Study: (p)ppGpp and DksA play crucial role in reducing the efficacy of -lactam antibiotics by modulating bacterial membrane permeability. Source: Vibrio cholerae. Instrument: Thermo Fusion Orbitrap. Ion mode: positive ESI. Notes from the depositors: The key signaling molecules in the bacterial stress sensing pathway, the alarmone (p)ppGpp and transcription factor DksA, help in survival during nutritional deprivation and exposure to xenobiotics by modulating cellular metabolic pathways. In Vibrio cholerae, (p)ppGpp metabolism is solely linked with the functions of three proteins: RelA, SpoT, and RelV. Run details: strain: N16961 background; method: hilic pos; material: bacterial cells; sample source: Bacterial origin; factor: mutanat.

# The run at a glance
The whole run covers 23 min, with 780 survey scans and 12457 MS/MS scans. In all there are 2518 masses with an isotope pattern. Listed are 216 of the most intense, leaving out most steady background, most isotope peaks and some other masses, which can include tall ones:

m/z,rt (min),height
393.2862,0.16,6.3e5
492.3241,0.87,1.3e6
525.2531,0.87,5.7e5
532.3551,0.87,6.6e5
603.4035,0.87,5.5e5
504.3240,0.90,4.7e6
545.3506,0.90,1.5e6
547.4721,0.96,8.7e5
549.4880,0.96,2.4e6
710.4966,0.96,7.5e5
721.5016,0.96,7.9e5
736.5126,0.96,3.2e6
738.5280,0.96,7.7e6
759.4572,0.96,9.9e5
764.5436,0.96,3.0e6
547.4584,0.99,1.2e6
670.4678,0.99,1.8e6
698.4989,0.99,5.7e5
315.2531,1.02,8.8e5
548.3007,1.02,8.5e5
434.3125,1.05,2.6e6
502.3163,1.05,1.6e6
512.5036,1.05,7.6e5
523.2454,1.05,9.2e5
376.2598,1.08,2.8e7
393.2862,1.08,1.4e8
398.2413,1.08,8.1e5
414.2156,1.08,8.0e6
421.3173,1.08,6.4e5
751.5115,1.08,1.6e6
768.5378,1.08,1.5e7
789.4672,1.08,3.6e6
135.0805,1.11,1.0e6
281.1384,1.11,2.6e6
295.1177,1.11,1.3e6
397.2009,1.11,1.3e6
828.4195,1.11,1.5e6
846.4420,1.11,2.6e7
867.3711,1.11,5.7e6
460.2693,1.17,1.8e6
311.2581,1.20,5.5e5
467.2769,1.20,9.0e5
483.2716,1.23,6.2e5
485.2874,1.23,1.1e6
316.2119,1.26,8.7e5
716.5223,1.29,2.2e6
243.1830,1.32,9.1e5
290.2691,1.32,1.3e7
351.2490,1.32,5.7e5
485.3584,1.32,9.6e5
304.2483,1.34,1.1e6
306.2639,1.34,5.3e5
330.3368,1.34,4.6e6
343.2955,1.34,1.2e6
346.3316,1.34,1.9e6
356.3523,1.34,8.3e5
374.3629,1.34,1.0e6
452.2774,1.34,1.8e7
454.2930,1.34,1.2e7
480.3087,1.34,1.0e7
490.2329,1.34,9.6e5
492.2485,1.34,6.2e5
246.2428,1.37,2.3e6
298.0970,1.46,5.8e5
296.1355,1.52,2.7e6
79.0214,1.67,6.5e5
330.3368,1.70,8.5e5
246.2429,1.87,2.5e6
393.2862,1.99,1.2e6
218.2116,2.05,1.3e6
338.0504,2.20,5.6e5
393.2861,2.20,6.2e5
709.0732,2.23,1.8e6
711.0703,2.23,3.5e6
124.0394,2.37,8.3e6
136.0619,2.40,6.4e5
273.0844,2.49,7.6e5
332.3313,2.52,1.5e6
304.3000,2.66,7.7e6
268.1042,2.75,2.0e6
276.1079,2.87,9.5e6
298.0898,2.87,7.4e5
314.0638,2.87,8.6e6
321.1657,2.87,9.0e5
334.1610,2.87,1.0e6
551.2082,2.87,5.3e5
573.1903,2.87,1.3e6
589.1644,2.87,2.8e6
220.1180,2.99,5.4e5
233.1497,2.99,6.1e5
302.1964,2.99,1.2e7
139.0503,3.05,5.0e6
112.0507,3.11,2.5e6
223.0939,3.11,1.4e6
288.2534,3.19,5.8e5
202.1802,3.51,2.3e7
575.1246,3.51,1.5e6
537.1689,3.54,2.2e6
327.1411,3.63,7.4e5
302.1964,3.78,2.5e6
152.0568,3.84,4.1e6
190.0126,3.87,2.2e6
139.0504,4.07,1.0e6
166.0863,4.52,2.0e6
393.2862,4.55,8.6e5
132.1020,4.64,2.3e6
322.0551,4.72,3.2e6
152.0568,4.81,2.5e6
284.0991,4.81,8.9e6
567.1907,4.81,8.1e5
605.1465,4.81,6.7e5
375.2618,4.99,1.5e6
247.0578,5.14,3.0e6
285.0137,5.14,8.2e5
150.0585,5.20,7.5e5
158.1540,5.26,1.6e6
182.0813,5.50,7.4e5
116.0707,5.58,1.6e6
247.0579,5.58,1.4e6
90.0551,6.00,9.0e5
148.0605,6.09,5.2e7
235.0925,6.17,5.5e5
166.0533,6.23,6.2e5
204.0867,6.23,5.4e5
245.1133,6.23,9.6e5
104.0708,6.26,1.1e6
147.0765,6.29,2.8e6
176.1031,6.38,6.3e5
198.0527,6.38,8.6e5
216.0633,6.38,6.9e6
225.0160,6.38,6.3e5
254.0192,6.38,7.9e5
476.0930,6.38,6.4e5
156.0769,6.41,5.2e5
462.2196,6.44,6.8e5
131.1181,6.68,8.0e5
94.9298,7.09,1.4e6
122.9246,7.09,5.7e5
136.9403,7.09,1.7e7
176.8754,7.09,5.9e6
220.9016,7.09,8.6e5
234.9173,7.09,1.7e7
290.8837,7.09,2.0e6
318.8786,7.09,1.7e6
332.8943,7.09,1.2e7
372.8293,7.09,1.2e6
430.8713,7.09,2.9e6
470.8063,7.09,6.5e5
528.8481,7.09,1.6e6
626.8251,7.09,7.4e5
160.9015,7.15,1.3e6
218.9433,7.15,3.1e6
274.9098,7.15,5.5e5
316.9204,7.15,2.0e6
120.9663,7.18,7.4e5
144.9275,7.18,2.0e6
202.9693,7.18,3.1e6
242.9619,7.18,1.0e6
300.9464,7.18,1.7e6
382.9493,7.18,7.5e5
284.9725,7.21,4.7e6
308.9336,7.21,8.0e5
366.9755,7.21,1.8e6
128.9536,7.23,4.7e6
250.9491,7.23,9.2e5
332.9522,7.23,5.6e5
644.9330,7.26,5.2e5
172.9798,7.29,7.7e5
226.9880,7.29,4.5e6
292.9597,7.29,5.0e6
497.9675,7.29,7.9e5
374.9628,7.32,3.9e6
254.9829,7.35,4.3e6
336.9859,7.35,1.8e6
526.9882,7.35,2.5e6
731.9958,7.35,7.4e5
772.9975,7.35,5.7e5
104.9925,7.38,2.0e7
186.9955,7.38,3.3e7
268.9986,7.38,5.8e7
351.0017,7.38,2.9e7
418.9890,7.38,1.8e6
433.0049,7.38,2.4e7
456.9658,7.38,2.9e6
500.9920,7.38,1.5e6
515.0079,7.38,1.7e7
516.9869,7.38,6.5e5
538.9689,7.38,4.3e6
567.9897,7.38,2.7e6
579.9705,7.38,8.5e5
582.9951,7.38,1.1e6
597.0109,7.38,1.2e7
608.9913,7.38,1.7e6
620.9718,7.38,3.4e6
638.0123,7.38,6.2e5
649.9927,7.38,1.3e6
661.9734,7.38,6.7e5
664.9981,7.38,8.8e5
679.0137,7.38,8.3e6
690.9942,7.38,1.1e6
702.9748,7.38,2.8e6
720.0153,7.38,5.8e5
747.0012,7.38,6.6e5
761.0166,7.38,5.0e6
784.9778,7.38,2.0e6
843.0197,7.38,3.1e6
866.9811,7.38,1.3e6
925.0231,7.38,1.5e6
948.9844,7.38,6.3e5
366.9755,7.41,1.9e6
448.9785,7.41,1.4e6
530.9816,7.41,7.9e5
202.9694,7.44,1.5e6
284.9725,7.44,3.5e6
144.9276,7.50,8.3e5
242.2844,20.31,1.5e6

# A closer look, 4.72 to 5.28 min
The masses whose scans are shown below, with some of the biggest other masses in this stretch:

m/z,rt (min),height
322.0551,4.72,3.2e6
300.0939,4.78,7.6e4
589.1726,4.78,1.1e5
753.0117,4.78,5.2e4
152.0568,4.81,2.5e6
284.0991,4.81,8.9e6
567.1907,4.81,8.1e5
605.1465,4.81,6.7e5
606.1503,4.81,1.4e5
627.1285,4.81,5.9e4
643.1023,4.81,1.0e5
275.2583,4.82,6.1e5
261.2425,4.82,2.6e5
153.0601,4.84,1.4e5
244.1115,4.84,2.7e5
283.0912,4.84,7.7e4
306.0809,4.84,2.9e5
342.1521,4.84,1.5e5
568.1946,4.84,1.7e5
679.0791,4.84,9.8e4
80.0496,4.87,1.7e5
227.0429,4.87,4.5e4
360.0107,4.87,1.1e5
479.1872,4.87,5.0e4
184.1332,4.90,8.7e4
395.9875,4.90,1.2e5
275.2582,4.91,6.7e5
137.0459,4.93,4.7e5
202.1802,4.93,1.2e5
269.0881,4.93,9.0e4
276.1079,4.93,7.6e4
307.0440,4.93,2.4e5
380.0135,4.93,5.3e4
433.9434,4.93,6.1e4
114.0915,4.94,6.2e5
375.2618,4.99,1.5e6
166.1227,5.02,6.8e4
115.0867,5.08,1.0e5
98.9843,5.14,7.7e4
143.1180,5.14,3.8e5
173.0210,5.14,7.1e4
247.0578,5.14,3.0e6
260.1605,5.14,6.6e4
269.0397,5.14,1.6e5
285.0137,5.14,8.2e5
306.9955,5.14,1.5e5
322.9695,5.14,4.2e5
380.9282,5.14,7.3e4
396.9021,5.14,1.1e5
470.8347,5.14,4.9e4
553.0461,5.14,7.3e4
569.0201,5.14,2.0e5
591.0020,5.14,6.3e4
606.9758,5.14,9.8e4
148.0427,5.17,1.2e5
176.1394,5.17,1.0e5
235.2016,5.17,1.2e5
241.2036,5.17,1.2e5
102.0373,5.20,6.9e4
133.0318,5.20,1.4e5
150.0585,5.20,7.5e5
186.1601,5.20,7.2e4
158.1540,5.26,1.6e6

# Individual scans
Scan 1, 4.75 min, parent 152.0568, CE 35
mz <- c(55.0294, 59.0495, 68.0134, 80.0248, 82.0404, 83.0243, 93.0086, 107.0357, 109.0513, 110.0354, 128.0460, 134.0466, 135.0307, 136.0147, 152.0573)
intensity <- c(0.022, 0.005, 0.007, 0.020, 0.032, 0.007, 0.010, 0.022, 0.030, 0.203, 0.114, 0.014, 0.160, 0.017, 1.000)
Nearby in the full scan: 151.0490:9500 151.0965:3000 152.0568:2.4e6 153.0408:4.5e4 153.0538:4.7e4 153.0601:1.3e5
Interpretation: C5H5N5O, seen as [M+H]+. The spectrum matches guanine, Nc1nc2nc[nH]c2c(=O)[nH]1 (MSI level 2). (Organoheterocyclic compounds > Imidazopyrimidines).
Peak assignments:
- m/z 152.0573 C5H6N5O+ precursor
- m/z 135.0307 C5H3N4O+
- m/z 134.0466 C5H4N5+
- m/z 110.0354 C4H4N3O+
- m/z 109.0513 C4H5N4+

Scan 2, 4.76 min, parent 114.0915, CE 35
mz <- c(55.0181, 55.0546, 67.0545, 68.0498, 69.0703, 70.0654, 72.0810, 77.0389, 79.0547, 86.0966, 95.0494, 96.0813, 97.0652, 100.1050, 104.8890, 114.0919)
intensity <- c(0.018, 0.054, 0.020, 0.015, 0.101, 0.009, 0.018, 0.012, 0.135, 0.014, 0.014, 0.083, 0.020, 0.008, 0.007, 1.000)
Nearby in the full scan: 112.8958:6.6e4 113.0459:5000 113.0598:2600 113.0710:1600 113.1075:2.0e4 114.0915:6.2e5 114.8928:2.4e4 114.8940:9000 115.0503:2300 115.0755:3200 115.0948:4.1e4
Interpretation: The ion is C6H12NO+.
Peak assignments:
- m/z 114.0919 C6H12NO+ precursor
- m/z 97.0652 C6H9O+
- m/z 96.0813 C6H10N+
- m/z 86.0966 C5H12N+
- m/z 79.0547 C6H7+
- m/z 72.0810 C4H10N+
- m/z 70.0654 C4H8N+
- m/z 69.0703 C5H9+
- m/z 68.0498 C4H6N+
- m/z 67.0545 C5H7+
- m/z 55.0546 C4H7+
- m/z 55.0181 C3H3O+

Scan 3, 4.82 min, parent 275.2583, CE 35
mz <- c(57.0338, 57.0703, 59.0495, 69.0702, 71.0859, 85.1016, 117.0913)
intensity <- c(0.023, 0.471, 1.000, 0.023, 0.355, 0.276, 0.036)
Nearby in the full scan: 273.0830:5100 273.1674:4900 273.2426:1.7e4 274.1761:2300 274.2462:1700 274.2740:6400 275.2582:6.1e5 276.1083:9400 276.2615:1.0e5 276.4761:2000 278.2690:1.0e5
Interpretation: Ion C16H35O3+, likely [M+H]+ of C16H34O3; structure open.
Possible structures for C16H34O3 [M+H]+ (probability):
- 1-(1-decoxypropan-2-yloxy)propan-2-ol, CCCCCCCCCCOCC(C)OCC(C)O 11%
- CC(C)CCCC(C)CCOCC(C)OCC(C)O (in silico) 8%
- something else 81%
Peak assignments:
- m/z 85.1016 C6H13+
- m/z 71.0859 C5H11+
- m/z 59.0495 C3H7O+
- m/z 57.0703 C4H9+

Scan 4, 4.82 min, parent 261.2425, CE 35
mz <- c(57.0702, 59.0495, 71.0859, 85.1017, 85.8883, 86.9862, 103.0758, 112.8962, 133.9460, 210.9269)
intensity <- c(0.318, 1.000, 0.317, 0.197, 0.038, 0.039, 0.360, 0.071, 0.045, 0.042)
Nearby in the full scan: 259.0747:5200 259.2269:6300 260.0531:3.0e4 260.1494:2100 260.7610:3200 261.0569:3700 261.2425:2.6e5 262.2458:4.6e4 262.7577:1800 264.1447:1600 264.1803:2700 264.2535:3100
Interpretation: Ion C15H33O3+, likely [M+H]+ of C15H32O3; structure open. Class: Organooxygen compounds.
Possible structures for C15H32O3 [M+H]+ (probability):
- 1-[2-(2-methoxyethoxy)ethoxy]decane, CCCCCCCCCCOCCOCCOC 45%
- something else 55%
Peak assignments:
- m/z 103.0758 C5H11O2+
- m/z 85.1017 C6H13+
- m/z 71.0859 C5H11+
- m/z 59.0495 C3H7O+
- m/z 57.0702 C4H9+

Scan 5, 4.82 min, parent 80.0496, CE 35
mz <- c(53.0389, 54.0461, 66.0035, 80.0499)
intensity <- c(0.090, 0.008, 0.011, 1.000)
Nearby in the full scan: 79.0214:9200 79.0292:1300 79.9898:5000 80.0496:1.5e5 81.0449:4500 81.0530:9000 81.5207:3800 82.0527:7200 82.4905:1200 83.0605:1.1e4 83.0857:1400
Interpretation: The ion is C5H6N+.
Peak assignments:
- m/z 80.0499 C5H6N+ precursor
- m/z 53.0389 C4H5+

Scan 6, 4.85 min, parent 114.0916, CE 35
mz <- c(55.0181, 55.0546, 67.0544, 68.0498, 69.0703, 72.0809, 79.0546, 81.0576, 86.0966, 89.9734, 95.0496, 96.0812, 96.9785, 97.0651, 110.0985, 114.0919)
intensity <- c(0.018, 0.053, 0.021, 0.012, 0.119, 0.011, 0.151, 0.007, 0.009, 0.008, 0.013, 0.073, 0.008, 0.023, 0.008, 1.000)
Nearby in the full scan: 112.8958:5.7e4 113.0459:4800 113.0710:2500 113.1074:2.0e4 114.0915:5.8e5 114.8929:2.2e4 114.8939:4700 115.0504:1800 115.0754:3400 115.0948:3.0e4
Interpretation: The ion is C6H12NO+.
Peak assignments:
- m/z 114.0919 C6H12NO+ precursor
- m/z 97.0651 C6H9O+
- m/z 96.0812 C6H10N+
- m/z 86.0966 C5H12N+
- m/z 79.0546 C6H7+
- m/z 72.0809 C4H10N+
- m/z 69.0703 C5H9+
- m/z 68.0498 C4H6N+
- m/z 67.0544 C5H7+
- m/z 55.0546 C4H7+
- m/z 55.0181 C3H3O+

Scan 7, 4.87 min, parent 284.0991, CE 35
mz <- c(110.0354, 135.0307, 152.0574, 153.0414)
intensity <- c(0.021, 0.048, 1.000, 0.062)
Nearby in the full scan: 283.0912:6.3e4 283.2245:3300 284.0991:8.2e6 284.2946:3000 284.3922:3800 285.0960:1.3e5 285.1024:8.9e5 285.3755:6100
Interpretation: Ion C10H14N5O5+, likely [M+H]+ of C10H13N5O5; structure open. Class: Purine nucleosides.
Possible structures for C10H13N5O5 [M+H]+ (probability):
- Guanosine, Nc1nc2c(ncn2C2OC(CO)C(O)C2O)c(=O)[nH]1 43%
- something else 57%
Peak assignments:
- m/z 153.0414 C5H5N4O2+
- m/z 152.0574 C5H6N5O+
- m/z 135.0307 C5H3N4O+

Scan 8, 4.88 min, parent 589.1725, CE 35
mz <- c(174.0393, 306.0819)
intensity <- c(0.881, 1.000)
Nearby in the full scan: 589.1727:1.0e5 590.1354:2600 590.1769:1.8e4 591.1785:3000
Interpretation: Elutes with scan 7, and the two masses fit one molecule, C10H13N5O5, as [M+H]+ there and [2M+Na]+ here. Tentatively Guanosine, Nc1nc2c(ncn2C2OC(CO)C(O)C2O)c(=O)[nH]1 or a related isomer (C10H13N5O5, [2M+Na]+). This ion alone may not settle the call.
Peak assignments:
- m/z 174.0393 C5H5N5NaO+

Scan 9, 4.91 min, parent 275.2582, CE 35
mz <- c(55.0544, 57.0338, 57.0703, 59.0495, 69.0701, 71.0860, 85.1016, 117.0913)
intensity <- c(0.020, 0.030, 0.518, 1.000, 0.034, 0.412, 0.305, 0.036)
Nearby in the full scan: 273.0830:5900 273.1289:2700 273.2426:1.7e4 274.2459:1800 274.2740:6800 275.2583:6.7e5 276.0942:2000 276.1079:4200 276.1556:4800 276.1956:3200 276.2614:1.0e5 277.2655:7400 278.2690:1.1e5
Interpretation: Ion C16H35O3+, likely [M+H]+ of C16H34O3; structure open.
Possible structures for C16H34O3 [M+H]+ (probability):
- 1-(1-decoxypropan-2-yloxy)propan-2-ol, CCCCCCCCCCOCC(C)OCC(C)O 11%
- CC(C)CCCC(C)CCOCC(C)OCC(C)O (in silico) 8%
- something else 81%
Peak assignments:
- m/z 85.1016 C6H13+
- m/z 71.0860 C5H11+
- m/z 59.0495 C3H7O+
- m/z 57.0703 C4H9+

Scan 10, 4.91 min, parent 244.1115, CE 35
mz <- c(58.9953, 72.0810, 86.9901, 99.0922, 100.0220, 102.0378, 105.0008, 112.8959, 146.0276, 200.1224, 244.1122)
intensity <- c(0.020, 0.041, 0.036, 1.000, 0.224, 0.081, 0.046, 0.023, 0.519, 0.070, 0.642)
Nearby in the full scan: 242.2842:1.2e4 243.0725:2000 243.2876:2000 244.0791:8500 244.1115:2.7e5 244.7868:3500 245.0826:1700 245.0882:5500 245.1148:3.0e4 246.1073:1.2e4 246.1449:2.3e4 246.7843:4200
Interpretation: Tentative composition C10H18N3O2S+.
Peak assignments:
- m/z 244.1122 C10H18N3O2S+ precursor
- m/z 200.1224 C9H18N3S+
- m/z 146.0276 C5H8NO2S+
- m/z 105.0008 C3H5O2S+
- m/z 102.0378 C4H8NS+
- m/z 100.0220 C4H6NS+
- m/z 99.0922 C5H11N2+
- m/z 72.0810 C4H10N+

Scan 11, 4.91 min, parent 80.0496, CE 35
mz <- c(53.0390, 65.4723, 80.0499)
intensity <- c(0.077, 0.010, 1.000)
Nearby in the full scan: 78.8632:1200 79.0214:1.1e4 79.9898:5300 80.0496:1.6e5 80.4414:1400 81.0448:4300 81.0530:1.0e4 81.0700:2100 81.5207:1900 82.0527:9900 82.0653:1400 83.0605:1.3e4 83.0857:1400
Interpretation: The ion is C5H6N+. A better scan would help confirm this.
Peak assignments:
- m/z 80.0499 C5H6N+ precursor
- m/z 53.0390 C4H5+

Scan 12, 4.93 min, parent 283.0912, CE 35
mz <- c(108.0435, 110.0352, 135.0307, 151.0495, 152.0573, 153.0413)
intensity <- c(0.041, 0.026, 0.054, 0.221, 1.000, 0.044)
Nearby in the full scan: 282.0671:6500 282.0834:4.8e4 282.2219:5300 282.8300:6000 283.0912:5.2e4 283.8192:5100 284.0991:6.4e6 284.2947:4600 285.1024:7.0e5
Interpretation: Mass differences fit C5H8O4 to 151.0495.

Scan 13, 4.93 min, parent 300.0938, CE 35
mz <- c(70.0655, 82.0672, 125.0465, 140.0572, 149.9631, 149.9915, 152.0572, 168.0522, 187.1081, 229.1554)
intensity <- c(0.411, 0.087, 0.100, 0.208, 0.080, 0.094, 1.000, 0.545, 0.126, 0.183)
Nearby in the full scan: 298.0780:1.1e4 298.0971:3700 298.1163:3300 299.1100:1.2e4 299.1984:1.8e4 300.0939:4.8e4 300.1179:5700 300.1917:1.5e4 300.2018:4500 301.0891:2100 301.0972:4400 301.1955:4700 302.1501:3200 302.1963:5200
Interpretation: Tentatively 8-hydroxyguanosine, Nc1nc2c([nH]c(=O)n2C2OC(CO)C(O)C2O)c(=O)[nH]1 (C10H13N5O6, [M+H]+). Class: Purine nucleosides.
Possible structures for C10H13N5O6 [M+H]+ (probability):
- 8-hydroxyguanosine, Nc1nc2c([nH]c(=O)n2C2OC(CO)C(O)C2O)c(=O)[nH]1 55%
- Nc1[nH]c(=O)nc2c1[nH]c(=O)n2C1OC(CO)C(O)C1O 6%
- Nc1nc2c(ncn2OC2OC(CO)C(O)C2O)c(=O)[nH]1 4%
- NC1=NC(=O)C2(O)N=CN(C3OC(CO)C(O)C3O)C2=N1 4%
- something else 31%
Peak assignments:
- m/z 168.0522 C5H6N5O2+
- m/z 152.0572 C5H6N5O+
- m/z 125.0465 C4H5N4O+
- m/z 70.0655 C4H8N+

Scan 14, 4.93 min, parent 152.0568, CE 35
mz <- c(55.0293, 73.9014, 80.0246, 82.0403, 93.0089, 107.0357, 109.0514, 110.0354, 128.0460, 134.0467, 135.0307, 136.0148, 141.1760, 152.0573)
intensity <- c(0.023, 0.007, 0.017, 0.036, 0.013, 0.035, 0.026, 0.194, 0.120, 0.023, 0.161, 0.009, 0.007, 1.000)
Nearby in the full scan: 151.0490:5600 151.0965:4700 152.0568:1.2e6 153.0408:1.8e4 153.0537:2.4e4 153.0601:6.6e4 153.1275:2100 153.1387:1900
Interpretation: Appears at about the same time as scan 7, which has this ion among its fragments, so it may be a piece broken off in the ion source. Without that clue: guanine, C5H5N5O, [M+H]+, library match (level 2). SMILES Nc1nc2nc[nH]c2c(=O)[nH]1. (Imidazopyrimidines).
Peak assignments:
- m/z 152.0573 C5H6N5O+ precursor
- m/z 135.0307 C5H3N4O+
- m/z 134.0467 C5H4N5+
- m/z 110.0354 C4H4N3O+
- m/z 109.0514 C4H5N4+

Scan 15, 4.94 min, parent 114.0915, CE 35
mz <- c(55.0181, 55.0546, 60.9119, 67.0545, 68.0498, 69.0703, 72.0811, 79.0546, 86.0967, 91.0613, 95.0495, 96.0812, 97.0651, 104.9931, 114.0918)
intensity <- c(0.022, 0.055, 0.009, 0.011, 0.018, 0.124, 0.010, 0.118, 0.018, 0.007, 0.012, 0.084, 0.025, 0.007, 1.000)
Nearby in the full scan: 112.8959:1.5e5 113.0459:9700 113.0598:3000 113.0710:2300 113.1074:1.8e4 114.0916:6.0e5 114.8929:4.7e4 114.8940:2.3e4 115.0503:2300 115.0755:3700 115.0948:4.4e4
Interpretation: The ion is C6H12NO+.
Peak assignments:
- m/z 114.0918 C6H12NO+ precursor
- m/z 97.0651 C6H9O+
- m/z 96.0812 C6H10N+
- m/z 86.0967 C5H12N+
- m/z 79.0546 C6H7+
- m/z 72.0811 C4H10N+
- m/z 69.0703 C5H9+
- m/z 68.0498 C4H6N+
- m/z 67.0545 C5H7+
- m/z 55.0546 C4H7+
- m/z 55.0181 C3H3O+

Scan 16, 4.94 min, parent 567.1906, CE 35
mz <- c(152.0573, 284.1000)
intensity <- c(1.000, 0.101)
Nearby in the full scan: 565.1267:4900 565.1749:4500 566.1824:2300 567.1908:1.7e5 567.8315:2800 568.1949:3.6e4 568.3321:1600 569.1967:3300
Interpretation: Comes out with scan 8, and together they fit one molecule, C10H13N5O5, as [2M+Na]+ there and [2M+H]+ here. So this ion is probably C20H27N10O10+.
Peak assignments:
- m/z 284.1000 C10H14N5O5+
- m/z 152.0573 C5H6N5O+

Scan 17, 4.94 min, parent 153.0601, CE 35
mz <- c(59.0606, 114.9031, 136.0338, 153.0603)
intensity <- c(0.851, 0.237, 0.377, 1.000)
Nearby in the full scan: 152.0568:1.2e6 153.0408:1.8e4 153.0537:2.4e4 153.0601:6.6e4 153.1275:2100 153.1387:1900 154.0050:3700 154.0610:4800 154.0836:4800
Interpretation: The ion is C5H6N5O+. The selected precursor is its M+1 isotope peak.

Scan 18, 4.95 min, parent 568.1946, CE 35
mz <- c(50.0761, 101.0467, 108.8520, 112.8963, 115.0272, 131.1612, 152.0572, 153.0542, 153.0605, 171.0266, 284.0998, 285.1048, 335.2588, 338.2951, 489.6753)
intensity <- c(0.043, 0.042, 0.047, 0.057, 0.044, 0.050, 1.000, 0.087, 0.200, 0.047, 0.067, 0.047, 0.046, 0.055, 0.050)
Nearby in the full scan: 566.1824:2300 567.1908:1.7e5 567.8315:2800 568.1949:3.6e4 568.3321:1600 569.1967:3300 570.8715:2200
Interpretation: The ion is C20H27N10O10+. The selected precursor is its M+1 isotope peak.

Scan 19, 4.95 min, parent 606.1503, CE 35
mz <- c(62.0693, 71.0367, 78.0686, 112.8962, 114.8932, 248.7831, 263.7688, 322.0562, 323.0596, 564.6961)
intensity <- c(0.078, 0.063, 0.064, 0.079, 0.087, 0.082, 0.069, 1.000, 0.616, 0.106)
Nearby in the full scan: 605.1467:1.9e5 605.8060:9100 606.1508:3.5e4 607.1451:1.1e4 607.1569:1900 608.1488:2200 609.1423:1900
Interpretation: Formula candidates: C24H32NO15S+, score 0.20.

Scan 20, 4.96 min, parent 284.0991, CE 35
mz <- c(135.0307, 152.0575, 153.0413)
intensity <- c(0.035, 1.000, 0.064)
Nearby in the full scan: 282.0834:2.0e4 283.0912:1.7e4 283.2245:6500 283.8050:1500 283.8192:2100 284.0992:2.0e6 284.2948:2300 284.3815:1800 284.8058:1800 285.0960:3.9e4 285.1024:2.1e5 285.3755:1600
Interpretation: Comes out with scan 8, and together they fit one molecule, C10H13N5O5, as [2M+Na]+ there and [M+H]+ here. The ion is then C10H14N5O5+.
Possible structures for C10H13N5O5 [M+H]+ (probability):
- Guanosine, Nc1nc2c(ncn2C2OC(CO)C(O)C2O)c(=O)[nH]1 43%
- something else 57%
Peak assignments:
- m/z 153.0413 C5H5N4O2+
- m/z 152.0575 C5H6N5O+

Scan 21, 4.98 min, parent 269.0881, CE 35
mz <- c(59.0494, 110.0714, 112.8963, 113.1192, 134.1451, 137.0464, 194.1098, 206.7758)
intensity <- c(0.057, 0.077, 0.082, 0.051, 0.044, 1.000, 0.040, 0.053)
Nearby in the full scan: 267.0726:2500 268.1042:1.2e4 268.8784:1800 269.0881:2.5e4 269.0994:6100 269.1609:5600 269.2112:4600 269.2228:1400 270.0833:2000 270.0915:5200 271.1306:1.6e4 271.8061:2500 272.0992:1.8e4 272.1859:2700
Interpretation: Tentatively Inosine, O=c1nc[nH]c2c1ncn2C1OC(CO)C(O)C1O (C10H12N4O5, [M+H]+). Class: Purine nucleosides.
Possible structures for C10H12N4O5 [M+H]+ (probability):
- Inosine, O=c1nc[nH]c2c1ncn2C1OC(CO)C(O)C1O 59%
- Allopurinol riboside, OCC1OC(n2ncc3c(O)ncnc32)C(O)C1O 8%
- something else 33%
Peak assignments:
- m/z 137.0464 C5H5N4O+
- m/z 110.0714 C5H8N3+
- m/z 59.0494 C3H7O+

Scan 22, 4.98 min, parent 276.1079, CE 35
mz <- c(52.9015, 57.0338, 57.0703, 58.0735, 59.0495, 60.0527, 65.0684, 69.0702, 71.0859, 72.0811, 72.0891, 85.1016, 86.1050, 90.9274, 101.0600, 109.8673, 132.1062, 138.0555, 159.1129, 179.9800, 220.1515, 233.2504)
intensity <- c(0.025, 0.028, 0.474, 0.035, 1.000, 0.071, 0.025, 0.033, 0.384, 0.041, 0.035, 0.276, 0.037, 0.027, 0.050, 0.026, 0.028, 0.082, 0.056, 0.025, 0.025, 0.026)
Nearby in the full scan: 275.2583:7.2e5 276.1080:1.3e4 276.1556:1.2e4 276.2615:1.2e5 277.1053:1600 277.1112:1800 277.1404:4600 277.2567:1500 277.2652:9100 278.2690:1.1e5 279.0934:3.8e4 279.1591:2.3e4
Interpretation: Tentative composition C11H18NO7+. The spectrum may be mixed.
Peak assignments:
- m/z 138.0555 C7H8NO2+
- m/z 101.0600 C5H9O2+
- m/z 85.1016 C6H13+
- m/z 72.0811 C4H10N+
- m/z 71.0859 C5H11+
- m/z 59.0495 C3H7O+
- m/z 57.0703 C4H9+

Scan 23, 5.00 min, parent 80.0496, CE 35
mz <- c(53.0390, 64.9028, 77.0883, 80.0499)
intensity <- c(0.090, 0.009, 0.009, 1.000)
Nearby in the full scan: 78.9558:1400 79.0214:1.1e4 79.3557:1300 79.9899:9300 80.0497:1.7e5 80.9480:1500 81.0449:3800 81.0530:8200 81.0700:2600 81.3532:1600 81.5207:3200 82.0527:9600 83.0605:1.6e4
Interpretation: The ion is C5H6N+.
Peak assignments:
- m/z 80.0499 C5H6N+ precursor
- m/z 53.0390 C4H5+

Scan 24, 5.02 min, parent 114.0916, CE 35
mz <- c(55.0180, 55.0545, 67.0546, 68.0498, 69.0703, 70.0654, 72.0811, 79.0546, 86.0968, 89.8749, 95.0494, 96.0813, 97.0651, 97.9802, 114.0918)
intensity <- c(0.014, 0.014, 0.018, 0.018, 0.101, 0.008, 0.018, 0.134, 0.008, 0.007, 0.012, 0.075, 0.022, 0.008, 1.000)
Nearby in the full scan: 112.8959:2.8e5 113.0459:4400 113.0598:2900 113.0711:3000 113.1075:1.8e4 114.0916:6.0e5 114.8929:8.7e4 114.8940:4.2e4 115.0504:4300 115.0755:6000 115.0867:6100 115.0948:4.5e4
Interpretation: The ion is C6H12NO+.
Peak assignments:
- m/z 114.0918 C6H12NO+ precursor
- m/z 97.0651 C6H9O+
- m/z 96.0813 C6H10N+
- m/z 86.0968 C5H12N+
- m/z 79.0546 C6H7+
- m/z 72.0811 C4H10N+
- m/z 70.0654 C4H8N+
- m/z 69.0703 C5H9+
- m/z 68.0498 C4H6N+
- m/z 67.0546 C5H7+
- m/z 55.0545 C4H7+
- m/z 55.0180 C3H3O+

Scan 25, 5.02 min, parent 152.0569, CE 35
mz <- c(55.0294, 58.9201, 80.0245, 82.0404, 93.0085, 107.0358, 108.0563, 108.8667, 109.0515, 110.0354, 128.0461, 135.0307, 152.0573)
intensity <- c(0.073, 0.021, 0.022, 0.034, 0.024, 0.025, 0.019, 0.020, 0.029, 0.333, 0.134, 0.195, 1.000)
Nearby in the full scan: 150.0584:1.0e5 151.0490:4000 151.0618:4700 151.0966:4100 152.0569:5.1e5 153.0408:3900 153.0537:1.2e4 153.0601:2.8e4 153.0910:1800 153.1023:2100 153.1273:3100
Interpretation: Appears at about the same time as scan 7, which has this ion among its fragments, so it may be a piece broken off in the ion source. Going by this scan only: The ion is C5H6N5O+. Class: Imidazopyrimidines.
Peak assignments:
- m/z 152.0573 C5H6N5O+ precursor
- m/z 135.0307 C5H3N4O+
- m/z 110.0354 C4H4N3O+
- m/z 109.0515 C4H5N4+
- m/z 107.0358 C4H3N4+
- m/z 93.0085 C4HN2O+
- m/z 82.0404 C3H4N3+
- m/z 80.0245 C3H2N3+
- m/z 55.0294 C2H3N2+

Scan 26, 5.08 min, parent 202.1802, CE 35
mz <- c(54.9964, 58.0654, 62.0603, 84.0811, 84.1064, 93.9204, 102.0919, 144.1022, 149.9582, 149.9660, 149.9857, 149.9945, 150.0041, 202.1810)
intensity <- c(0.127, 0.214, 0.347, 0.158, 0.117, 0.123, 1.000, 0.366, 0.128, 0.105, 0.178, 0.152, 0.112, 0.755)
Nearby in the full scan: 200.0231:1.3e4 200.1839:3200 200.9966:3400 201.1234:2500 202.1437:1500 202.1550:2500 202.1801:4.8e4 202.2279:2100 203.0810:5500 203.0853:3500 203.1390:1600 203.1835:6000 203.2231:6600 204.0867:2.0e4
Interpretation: Tentatively 4-Hydroxy-1-(2-hydroxyethyl)-2,2,6,6-tetramethylpiperidine, CC1(C)CC(O)CC(C)(C)N1CCO (C11H23NO2, [M+H]+).
Possible structures for C11H23NO2 [M+H]+ (probability):
- 4-Hydroxy-1-(2-hydroxyethyl)-2,2,6,6-tetramethylpiperidine, CC1(C)CC(O)CC(C)(C)N1CCO 54%
- 1-(1-hydroxyethyl)-2,2,6,6-tetramethylpiperidin-4-ol, CC(O)N1C(C)(C)CC(O)CC1(C)C 5%
- something else 41%
Peak assignments:
- m/z 202.1810 C11H24NO2+ precursor
- m/z 144.1022 C7H14NO2+
- m/z 102.0919 C5H12NO+
- m/z 84.0811 C5H10N+
- m/z 62.0603 C2H8NO+
- m/z 58.0654 C3H8N+

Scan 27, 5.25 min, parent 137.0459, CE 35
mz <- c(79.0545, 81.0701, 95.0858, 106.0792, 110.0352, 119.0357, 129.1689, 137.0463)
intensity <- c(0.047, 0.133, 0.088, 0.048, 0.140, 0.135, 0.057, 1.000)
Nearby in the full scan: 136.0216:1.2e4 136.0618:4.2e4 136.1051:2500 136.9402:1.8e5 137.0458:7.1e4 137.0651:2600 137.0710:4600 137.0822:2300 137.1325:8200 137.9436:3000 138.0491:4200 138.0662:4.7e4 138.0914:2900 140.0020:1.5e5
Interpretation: The ion is C5H5N4O+. A better scan would help confirm this. The spectrum may be mixed.

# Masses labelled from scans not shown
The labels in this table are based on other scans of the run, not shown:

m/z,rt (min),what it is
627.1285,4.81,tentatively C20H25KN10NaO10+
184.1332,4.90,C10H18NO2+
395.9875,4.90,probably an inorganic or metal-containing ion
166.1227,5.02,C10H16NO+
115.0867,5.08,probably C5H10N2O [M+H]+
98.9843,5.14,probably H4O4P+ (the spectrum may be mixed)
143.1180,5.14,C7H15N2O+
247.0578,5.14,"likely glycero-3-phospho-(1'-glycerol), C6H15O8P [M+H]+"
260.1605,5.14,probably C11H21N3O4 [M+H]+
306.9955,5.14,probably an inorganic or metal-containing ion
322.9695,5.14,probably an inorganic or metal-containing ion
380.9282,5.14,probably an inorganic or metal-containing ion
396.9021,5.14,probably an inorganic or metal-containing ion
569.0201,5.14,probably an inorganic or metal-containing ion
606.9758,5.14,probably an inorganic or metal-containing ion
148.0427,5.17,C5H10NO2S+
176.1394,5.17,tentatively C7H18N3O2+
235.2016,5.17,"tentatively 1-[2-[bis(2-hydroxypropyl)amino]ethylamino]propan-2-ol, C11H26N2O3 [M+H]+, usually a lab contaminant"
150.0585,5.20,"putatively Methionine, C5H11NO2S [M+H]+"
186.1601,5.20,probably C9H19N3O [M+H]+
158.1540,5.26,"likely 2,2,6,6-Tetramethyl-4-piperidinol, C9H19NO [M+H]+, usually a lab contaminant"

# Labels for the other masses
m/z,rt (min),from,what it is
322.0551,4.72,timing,probably [M+K]+ of the molecule that gives 589.1726 (tentatively Guanosine or an isomer)
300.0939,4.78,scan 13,"tentatively 8-hydroxyguanosine, C10H13N5O6 [M+H]+"
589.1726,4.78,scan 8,"tentatively Guanosine or an isomer, C10H13N5O5 [2M+Na]+"
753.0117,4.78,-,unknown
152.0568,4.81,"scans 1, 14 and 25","putatively guanine, C5H5N5O [M+H]+"
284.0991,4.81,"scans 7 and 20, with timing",probably [M+H]+ of the molecule that gives 589.1726 (tentatively Guanosine or an isomer)
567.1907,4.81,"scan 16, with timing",probably [2M+H]+ of the molecule that gives 589.1726 (tentatively Guanosine or an isomer)
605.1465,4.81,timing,probably [2M+K]+ of the molecule that gives 589.1726 (tentatively Guanosine or an isomer)
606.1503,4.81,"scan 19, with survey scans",probably an isotope peak of 605.1465
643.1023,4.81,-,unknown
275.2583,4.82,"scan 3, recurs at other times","probably C16H34O3 [M+H]+ (perhaps background, or a peak's tail)"
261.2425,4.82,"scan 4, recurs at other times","probably C15H32O3 [M+H]+ (perhaps background, or a peak's tail)"
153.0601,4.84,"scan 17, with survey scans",probably an isotope peak of 152.0568
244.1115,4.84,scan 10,tentatively C10H18N3O2S+
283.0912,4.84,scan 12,unknown
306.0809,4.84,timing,probably [M+Na]+ of the molecule that gives 589.1726 (tentatively Guanosine or an isomer)
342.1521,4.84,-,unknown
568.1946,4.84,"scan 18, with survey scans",probably an isotope peak of 567.1907
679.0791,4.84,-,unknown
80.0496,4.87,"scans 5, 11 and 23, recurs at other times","C5H6N+ (perhaps background, or a peak's tail)"
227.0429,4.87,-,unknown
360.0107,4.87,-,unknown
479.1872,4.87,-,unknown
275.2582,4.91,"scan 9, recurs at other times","probably C16H34O3 [M+H]+ (perhaps background, or a peak's tail)"
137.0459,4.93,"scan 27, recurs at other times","probably C5H5N4O+ (the spectrum may be mixed) (perhaps background, or a peak's tail)"
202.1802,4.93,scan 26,"tentatively 4-Hydroxy-1-(2-hydroxyethyl)-2,2,6,6-tetramethylpiperidine, C11H23NO2 [M+H]+, usually a lab contaminant"
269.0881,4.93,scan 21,"tentatively Inosine, C10H12N4O5 [M+H]+"
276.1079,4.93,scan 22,tentatively C11H18NO7+ (the spectrum may be mixed)
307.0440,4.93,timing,probably [M+K]+ of the molecule that gives 269.0881 (tentatively Inosine)
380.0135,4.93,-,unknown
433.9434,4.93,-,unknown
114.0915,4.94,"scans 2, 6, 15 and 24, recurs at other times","C6H12NO+ (perhaps background, or a peak's tail)"
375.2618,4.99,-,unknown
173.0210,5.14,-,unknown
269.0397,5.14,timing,probably [M+Na]+ of the molecule that gives 247.0578 (likely glycero-3-phospho-(1'-glycerol))
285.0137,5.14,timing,probably [M+K]+ of the molecule that gives 247.0578 (likely glycero-3-phospho-(1'-glycerol))
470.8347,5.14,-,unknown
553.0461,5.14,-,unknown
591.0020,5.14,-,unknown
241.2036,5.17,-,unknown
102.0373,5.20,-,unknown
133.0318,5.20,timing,probably [M+H-NH3]+ of the molecule that gives 150.0585 (putatively Methionine)

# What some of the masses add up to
- At 4.78 min, 6 masses probably come from one molecule, tentatively Guanosine or an isomer (C10H13N5O5): 589.1726 [2M+Na]+, 284.0991 [M+H]+, 306.0809 [M+Na]+, 322.0551 [M+K]+, 567.1907 [2M+H]+ and 605.1465 [2M+K]+.
- At 4.93 min, 2 masses probably come from one molecule, tentatively Inosine (C10H12N4O5): 269.0881 [M+H]+ and 307.0440 [M+K]+.
- At 5.14 min, 3 masses probably come from one molecule, likely glycero-3-phospho-(1'-glycerol) (C6H15O8P): 247.0578 [M+H]+, 269.0397 [M+Na]+ and 285.0137 [M+K]+.
- At 5.20 min, 2 masses probably come from one molecule, putatively Methionine (C5H11NO2S): 150.0585 [M+H]+ and 133.0318 [M+H-NH3]+.